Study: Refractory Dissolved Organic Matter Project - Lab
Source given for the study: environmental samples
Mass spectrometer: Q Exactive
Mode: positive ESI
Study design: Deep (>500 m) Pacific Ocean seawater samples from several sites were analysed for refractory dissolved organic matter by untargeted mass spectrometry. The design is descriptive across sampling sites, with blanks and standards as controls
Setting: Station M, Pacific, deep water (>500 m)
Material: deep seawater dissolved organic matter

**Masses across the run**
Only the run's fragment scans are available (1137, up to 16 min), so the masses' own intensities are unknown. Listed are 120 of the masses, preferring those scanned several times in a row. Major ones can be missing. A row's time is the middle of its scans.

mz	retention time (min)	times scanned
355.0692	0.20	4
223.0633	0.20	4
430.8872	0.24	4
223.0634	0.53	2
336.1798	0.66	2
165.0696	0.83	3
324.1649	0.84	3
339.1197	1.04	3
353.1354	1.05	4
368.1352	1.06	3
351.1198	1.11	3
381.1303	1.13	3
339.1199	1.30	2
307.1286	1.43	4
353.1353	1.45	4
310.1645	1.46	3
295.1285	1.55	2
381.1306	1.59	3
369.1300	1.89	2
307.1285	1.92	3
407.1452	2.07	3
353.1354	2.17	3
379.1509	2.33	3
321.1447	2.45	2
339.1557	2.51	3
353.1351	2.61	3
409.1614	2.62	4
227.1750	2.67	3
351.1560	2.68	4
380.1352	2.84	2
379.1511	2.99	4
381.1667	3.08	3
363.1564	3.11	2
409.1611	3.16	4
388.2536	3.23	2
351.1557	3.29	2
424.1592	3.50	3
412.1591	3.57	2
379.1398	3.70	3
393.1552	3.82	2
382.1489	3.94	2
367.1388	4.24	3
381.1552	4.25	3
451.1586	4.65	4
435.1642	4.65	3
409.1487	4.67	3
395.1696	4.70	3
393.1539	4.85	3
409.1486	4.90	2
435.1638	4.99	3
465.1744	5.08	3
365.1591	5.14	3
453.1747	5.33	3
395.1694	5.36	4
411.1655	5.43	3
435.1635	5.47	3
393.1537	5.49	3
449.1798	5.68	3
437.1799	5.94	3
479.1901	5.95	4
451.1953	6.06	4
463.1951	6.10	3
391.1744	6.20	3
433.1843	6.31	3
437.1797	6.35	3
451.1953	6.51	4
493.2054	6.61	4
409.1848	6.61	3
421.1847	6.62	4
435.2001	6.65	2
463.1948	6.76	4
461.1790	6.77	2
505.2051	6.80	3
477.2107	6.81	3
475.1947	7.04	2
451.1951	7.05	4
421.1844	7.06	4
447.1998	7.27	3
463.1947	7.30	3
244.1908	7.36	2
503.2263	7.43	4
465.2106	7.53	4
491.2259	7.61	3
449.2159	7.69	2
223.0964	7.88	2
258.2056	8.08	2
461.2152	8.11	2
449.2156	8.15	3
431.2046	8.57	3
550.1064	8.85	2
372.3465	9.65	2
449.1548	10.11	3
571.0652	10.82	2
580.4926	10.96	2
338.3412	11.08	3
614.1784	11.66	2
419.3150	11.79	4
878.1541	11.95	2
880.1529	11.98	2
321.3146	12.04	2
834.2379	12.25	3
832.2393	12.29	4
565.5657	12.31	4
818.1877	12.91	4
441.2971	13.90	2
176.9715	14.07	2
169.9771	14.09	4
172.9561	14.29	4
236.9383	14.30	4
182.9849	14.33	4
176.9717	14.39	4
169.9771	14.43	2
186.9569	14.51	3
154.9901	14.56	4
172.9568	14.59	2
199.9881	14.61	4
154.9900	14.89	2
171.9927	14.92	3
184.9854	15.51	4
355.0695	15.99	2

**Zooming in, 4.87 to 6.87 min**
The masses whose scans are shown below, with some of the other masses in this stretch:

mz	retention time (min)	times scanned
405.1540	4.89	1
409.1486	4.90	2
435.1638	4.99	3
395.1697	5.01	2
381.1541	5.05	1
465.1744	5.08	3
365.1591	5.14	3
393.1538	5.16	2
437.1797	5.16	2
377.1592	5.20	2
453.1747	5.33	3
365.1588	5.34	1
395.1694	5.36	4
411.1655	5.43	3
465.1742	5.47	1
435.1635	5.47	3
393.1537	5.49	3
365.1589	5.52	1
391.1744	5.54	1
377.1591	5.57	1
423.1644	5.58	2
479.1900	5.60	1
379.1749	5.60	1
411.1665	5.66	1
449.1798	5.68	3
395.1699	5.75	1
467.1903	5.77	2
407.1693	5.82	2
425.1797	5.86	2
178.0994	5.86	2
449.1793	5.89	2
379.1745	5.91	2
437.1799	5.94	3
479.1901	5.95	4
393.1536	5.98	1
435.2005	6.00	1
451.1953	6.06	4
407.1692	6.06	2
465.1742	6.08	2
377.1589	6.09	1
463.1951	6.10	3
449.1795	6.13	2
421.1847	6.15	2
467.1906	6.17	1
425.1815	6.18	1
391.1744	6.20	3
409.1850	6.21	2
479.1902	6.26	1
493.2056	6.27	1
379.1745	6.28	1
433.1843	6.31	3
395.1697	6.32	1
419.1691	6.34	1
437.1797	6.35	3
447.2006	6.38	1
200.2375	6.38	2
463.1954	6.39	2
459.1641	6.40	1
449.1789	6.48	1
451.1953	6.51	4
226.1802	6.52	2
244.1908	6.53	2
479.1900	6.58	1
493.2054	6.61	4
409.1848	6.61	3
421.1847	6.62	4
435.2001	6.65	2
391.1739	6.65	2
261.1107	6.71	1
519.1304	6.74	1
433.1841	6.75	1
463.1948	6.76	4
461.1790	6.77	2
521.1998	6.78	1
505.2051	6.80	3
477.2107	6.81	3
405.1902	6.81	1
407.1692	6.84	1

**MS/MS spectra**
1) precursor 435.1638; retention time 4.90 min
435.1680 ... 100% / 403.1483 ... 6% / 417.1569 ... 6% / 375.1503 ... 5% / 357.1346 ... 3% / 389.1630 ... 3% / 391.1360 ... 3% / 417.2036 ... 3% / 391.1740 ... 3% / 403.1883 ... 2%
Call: Mass differences fit CO2 to 391.1740.

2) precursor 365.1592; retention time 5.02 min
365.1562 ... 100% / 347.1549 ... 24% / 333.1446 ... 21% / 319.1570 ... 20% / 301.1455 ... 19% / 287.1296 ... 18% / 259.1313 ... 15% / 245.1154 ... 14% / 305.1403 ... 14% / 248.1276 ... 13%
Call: C19H25O7+; most likely C19H24O7 as [M+H]+. No structure assigned.

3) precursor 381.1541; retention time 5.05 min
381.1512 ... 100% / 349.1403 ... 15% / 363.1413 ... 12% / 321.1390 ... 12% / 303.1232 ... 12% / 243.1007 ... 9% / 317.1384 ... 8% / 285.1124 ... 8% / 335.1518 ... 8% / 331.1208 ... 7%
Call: C19H25O8+; most likely C19H24O8 as [M+H]+. No structure assigned. (p = 0.91).
Assigned peaks: 381.1512: precursor; 363.1413: C19H23O7+ (H2O lost); 317.1384: C18H21O5+ (CH2O2 + H2O lost); 243.1007: C15H15O3+

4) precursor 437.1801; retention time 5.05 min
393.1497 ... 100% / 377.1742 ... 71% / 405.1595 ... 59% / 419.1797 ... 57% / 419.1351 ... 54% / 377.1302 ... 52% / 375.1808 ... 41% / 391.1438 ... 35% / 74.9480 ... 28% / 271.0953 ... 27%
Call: Best ion formula, uncertain: C22H29O9+. This scan alone may not settle the call.

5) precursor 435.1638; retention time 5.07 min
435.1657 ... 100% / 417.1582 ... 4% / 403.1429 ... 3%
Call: The ion is C22H27O9+. This scan alone may not settle the call.

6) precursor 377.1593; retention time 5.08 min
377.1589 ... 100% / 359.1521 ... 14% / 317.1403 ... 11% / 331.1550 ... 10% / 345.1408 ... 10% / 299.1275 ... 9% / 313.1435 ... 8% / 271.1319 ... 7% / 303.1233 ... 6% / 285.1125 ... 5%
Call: C20H25O7+; most likely C20H24O7 as [M+H]+. No structure assigned.

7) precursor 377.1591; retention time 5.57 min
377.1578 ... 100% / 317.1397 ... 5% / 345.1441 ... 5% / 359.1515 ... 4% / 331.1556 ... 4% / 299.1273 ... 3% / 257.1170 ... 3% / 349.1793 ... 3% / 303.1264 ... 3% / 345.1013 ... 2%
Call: C20H25O7+; most likely C20H24O7 as [M+H]+. No structure assigned.

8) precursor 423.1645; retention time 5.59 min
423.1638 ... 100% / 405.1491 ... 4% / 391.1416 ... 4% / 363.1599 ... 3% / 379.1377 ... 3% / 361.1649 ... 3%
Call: Best ion formula, uncertain: C21H27O9+. This scan alone may not settle the call.

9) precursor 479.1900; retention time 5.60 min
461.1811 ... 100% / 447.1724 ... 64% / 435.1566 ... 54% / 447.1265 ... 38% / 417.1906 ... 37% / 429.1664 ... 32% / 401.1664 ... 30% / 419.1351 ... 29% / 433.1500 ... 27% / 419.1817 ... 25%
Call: The ion is C24H31O10+. This scan alone may not settle the call.

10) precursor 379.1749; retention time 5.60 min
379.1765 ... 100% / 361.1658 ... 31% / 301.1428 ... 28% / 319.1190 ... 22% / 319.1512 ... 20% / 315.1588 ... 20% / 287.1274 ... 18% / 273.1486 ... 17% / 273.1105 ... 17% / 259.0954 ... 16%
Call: Mass differences fit CH2O2 + H2O to 315.1588. Candidate ion formulas, none certain: C21H23N4O3+ 0.11.

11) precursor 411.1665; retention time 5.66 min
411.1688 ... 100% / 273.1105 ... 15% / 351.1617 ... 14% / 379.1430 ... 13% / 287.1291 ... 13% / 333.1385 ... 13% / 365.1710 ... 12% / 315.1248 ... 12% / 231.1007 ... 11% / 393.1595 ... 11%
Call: Reads as metal adduct ion. (p = 0.52)

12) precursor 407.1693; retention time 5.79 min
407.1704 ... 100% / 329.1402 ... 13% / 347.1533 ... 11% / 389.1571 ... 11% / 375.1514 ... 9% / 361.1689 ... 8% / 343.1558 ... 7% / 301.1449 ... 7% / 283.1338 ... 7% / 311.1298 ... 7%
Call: C21H27O8+; most likely C21H26O8 as [M+H]+. No structure assigned.

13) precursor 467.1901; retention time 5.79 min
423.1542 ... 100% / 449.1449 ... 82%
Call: Best ion formula, uncertain: C23H31O10+. This scan alone may not settle the call.

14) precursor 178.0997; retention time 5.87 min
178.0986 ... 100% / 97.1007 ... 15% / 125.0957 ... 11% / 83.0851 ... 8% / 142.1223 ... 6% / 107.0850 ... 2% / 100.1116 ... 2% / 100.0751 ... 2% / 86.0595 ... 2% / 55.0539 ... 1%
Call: [M+H]+ of C8H16ClNO; best candidate, uncertain: 8-chlorooctanamide, NC(=O)CCCCCCCCl. (p = 0.64). Likely class: Fatty Acyls.
Chance of each structure for C8H16ClNO [M+H]+: 8-chlorooctanamide, NC(=O)CCCCCCCCl (64%); none of these (36%)
Assigned peaks: 178.0986: precursor; 142.1223: C8H16NO+ (HCl lost); 100.1116: C6H14N+ (C2H3ClO lost); 100.0751: C5H10NO+ (C3H7Cl lost); 97.1007: C7H13+ (CH4ClNO lost); 86.0595: C4H8NO+ (C4H9Cl lost); 83.0851: C6H11+ (C2H6ClNO lost); 55.0539: C4H7+

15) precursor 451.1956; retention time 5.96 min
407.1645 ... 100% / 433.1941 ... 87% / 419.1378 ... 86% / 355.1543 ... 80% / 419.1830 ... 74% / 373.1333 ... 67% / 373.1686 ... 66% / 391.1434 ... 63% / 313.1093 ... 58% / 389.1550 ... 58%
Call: Best ion formula, uncertain: C23H31O9+. This scan alone may not settle the call.

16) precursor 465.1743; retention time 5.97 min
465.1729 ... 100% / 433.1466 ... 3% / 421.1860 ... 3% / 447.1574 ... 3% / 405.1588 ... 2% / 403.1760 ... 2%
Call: Best ion formula, uncertain: C23H29O10+.

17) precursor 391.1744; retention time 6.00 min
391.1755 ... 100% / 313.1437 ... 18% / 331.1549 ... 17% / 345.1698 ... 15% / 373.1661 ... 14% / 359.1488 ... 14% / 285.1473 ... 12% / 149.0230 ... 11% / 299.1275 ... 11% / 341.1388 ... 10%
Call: C21H27O7+; most likely C21H26O7 as [M+H]+. No structure assigned. (p = 0.95).
Assigned peaks: 391.1755: precursor; 359.1488: C20H23O6+ (CH4O lost); 299.1275: C18H19O4+ (C3H8O3 lost); 285.1473: C18H21O3+; 149.0230: C8H5O3+

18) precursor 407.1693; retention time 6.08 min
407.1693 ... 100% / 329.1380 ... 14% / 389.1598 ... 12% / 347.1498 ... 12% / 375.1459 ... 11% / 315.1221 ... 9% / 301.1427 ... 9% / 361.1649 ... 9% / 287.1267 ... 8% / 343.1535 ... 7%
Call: C21H27O8+; most likely C21H26O8 as [M+H]+. No structure assigned. (p = 0.86).
Assigned peaks: 407.1693: precursor; 343.1535: C20H23O5+ (CH2O2 + H2O lost); 329.1380: C19H21O5+ (C2H6O3 lost); 315.1221: C18H19O5+ (C3H8O3 lost); 301.1427: C18H21O4+; 287.1267: C17H19O4+

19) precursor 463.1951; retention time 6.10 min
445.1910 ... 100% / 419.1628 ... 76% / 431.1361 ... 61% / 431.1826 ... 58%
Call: The ion is C24H31O9+. This scan alone may not settle the call.

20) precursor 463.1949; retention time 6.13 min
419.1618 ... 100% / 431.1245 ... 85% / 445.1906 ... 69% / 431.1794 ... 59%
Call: The ion is C24H31O9+. This scan alone may not settle the call.

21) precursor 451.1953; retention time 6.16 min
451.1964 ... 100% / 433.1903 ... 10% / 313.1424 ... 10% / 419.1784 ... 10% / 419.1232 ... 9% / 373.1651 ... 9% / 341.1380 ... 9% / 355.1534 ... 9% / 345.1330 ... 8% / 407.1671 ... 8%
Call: C23H31O9+; most likely C23H30O9 as [M+H]+. No structure assigned. (p = 0.78).
Assigned peaks: 451.1964: precursor; 407.1671: C21H27O8+ (C2H4O lost); 355.1534: C21H23O5+; 345.1330: C19H21O6+; 341.1380: C20H21O5+; 313.1424: C19H21O4+

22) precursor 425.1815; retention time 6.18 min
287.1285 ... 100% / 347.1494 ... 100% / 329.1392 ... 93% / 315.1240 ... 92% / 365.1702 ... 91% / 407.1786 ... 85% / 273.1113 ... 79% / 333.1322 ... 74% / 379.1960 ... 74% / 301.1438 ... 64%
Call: Best ion formula, uncertain: C21H29O9+. This ion alone may not settle the call.

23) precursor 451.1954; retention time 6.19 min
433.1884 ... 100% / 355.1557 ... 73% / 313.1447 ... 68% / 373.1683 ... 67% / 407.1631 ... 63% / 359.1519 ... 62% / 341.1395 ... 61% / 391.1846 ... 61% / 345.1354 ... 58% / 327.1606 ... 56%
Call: Best ion formula, uncertain: C23H31O9+. This scan alone may not settle the call.

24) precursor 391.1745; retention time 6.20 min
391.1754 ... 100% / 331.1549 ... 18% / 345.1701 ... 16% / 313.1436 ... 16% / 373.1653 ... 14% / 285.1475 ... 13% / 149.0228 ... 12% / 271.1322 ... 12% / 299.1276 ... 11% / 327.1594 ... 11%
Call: C21H27O7+; most likely C21H26O7 as [M+H]+. No structure assigned.

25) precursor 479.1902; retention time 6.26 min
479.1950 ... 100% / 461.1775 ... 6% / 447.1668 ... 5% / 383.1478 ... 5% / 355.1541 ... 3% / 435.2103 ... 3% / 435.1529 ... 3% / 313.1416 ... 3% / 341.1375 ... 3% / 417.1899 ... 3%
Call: Mass differences fit H2O to 461.1775.

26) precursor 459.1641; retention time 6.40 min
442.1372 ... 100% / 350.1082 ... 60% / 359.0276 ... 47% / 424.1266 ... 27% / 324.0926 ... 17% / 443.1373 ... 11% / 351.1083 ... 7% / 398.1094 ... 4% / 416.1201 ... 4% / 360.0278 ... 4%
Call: Mass differences fit NH3 to 442.1372, H2O + NH3 to 424.1266.

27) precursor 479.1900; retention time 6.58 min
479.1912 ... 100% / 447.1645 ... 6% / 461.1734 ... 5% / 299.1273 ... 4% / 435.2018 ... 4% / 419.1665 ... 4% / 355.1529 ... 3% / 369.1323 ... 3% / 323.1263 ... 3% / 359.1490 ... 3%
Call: C24H31O10+; most likely C24H30O10 as [M+H]+. No structure assigned. (p = 0.88).
Chance of each structure for C24H30O10 [M+H]+: COC(=O)C1(O)C(OC(C)=O)CCC2C3(CC(c4ccoc4)OC3=O)C(C)CCC21C(=O)OC (7%); COC(=O)C12CC(O)C3C4(C)CC(=O)C(OC)=C(C)C4CC4OC(=O)C(OC(C)=O)C1C43CO2 (in silico) (5%); COC(=O)C12OCC34C(CC5C(C)=C(OC)C(=O)CC5(C)C3CC1O)OC(=O)C(OC(C)=O)C24 (in silico) (5%); none of these (83%)
Assigned peaks: 479.1912: precursor; 447.1645: C23H27O9+ (CH4O lost); 369.1323: C21H21O6+; 359.1490: C20H23O6+; 355.1529: C21H23O5+; 299.1273: C18H19O4+

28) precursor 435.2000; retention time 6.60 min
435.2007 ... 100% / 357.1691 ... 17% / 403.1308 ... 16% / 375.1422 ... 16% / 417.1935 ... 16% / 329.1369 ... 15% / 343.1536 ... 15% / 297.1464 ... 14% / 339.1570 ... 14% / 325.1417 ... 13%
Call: C23H31O8+; most likely C23H30O8 as [M+H]+. No structure assigned. (p = 0.88).
Assigned peaks: 435.2007: precursor; 375.1422: C20H23O7+ (C3H8O lost); 357.1691: C21H25O5+ (C2H6O3 lost); 343.1536: C20H23O5+ (C3H8O3 lost); 339.1570: C21H23O4+; 329.1369: C19H21O5+; 325.1417: C20H21O4+; 297.1464: C19H21O3+

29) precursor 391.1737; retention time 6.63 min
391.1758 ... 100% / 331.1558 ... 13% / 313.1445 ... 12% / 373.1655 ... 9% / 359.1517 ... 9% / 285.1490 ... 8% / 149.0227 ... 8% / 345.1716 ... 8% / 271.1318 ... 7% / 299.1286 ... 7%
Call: The ion is C21H27O7+. This scan alone may not settle the call.

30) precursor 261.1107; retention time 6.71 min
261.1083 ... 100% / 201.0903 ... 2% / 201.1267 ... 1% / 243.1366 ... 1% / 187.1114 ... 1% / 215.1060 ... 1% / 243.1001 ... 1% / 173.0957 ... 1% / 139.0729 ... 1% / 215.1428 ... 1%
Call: Mass differences fit H2O to 243.1001, CH2O2 to 215.1060, C2H4O2 to 201.0903.

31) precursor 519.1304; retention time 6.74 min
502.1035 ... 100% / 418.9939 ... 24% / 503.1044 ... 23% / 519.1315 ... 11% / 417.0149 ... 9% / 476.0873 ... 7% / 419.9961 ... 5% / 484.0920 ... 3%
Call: Mass differences fit NH3 to 502.1035. Candidate ion formulas, none certain: C32H20N2NaO4+ 0.73. The first would be C32H20N2O4 as [M+Na]+.

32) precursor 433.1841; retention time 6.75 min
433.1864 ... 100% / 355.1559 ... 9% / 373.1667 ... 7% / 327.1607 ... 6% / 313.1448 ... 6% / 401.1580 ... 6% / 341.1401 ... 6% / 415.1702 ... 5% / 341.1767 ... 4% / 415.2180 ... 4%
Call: Best ion formula, uncertain: C23H29O8+. This scan alone may not settle the call.

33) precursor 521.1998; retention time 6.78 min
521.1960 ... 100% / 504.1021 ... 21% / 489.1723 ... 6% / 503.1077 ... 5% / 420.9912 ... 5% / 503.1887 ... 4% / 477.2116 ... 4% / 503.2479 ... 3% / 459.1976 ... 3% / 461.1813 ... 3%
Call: Mass differences fit H2O to 503.1887, CH4O to 489.1723.

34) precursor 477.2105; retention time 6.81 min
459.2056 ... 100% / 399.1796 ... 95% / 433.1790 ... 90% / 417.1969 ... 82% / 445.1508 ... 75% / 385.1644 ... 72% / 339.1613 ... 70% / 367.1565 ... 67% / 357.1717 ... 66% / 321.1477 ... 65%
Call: The ion is C25H33O9+. This scan alone may not settle the call.

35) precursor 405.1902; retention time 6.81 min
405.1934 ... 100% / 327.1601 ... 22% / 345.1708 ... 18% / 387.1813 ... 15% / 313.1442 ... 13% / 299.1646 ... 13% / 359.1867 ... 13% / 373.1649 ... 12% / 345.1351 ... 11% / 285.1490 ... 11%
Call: Candidate ion formulas, none certain: C23H25N4O3+ 0.15.

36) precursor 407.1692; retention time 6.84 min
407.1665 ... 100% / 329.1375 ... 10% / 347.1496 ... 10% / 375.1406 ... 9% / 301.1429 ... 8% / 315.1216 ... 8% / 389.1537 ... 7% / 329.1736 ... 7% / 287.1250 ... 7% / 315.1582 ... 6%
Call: C21H27O8+; most likely C21H26O8 as [M+H]+. No structure assigned. (p = 0.85).
Assigned peaks: 407.1665: precursor; 329.1736: C20H25O4+ (CH2O4 lost); 329.1375: C19H21O5+ (C2H6O3 lost); 315.1582: C19H23O4+ (C2H4O4 lost); 315.1216: C18H19O5+ (C3H8O3 lost); 301.1429: C18H21O4+

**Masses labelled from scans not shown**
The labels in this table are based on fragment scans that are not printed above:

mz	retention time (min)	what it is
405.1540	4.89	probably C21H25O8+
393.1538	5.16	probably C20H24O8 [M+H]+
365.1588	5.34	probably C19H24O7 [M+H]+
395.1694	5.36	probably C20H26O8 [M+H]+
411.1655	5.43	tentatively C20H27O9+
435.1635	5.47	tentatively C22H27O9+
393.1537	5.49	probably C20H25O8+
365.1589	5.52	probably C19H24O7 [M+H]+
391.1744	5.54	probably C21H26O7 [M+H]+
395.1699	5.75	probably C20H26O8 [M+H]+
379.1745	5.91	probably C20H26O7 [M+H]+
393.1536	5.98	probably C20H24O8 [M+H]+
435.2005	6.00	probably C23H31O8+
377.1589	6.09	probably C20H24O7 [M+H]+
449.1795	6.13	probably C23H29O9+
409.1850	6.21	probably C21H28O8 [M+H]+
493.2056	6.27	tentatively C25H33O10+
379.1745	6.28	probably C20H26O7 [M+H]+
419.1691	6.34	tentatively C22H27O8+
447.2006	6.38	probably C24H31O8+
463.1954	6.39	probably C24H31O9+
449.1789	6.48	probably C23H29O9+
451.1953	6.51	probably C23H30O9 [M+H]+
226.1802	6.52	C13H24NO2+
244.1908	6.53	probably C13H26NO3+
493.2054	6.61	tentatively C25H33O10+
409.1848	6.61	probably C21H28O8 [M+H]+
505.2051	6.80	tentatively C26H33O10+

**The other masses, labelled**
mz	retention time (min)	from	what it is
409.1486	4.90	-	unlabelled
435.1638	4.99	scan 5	probably C22H27O9+
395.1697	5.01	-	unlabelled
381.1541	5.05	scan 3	probably C19H24O8 [M+H]+
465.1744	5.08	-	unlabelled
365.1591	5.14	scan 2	probably C19H24O7 [M+H]+
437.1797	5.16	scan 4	tentatively C22H29O9+
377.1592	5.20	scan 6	probably C20H24O7 [M+H]+
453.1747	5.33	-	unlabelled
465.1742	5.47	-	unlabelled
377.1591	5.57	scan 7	probably C20H24O7 [M+H]+
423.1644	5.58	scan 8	tentatively C21H27O9+
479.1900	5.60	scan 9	probably C24H31O10+
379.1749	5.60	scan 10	unlabelled
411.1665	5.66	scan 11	probably a metal adduct ion
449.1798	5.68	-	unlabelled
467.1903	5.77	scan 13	tentatively C23H31O10+
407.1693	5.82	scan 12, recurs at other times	probably C21H26O8 [M+H]+ (perhaps background, or a peak's tail)
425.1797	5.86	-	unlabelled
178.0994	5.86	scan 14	tentatively 8-chlorooctanamide, C8H16ClNO [M+H]+
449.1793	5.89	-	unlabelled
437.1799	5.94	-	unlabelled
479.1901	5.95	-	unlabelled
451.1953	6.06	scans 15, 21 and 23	probably C23H30O9 [M+H]+
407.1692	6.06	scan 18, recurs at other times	probably C21H26O8 [M+H]+ (perhaps background, or a peak's tail)
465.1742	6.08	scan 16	tentatively C23H29O10+
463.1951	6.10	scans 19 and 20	probably C24H31O9+
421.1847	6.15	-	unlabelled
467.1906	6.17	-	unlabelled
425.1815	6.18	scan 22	tentatively C21H29O9+
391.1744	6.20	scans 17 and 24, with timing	probably [M+H-H2O]+ of the molecule that gives 409.1850 (C21H28O8)
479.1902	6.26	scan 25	unlabelled
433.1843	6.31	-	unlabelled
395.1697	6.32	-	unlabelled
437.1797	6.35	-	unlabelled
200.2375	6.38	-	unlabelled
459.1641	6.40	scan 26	unlabelled
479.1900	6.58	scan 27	probably C24H30O10 [M+H]+
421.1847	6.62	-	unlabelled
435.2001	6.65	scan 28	probably C23H30O8 [M+H]+
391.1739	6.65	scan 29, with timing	probably [M+H-H2O]+ of the molecule that gives 409.1848 (C21H28O8)
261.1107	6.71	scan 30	unlabelled
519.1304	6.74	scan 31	unlabelled
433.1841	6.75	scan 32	tentatively C23H29O8+
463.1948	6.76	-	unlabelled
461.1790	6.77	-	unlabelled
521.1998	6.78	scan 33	unlabelled
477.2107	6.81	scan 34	probably C25H33O9+
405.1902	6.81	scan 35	unlabelled
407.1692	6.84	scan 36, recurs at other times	probably C21H26O8 [M+H]+ (perhaps background, or a peak's tail)

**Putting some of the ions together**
- At 6.21 min, 2 masses probably come from one molecule, C21H28O8: 409.1850 [M+H]+ and 391.1744 [M+H-H2O]+.
- At 6.61 min, 2 masses probably come from one molecule, C21H28O8: 409.1848 [M+H]+ and 391.1739 [M+H-H2O]+.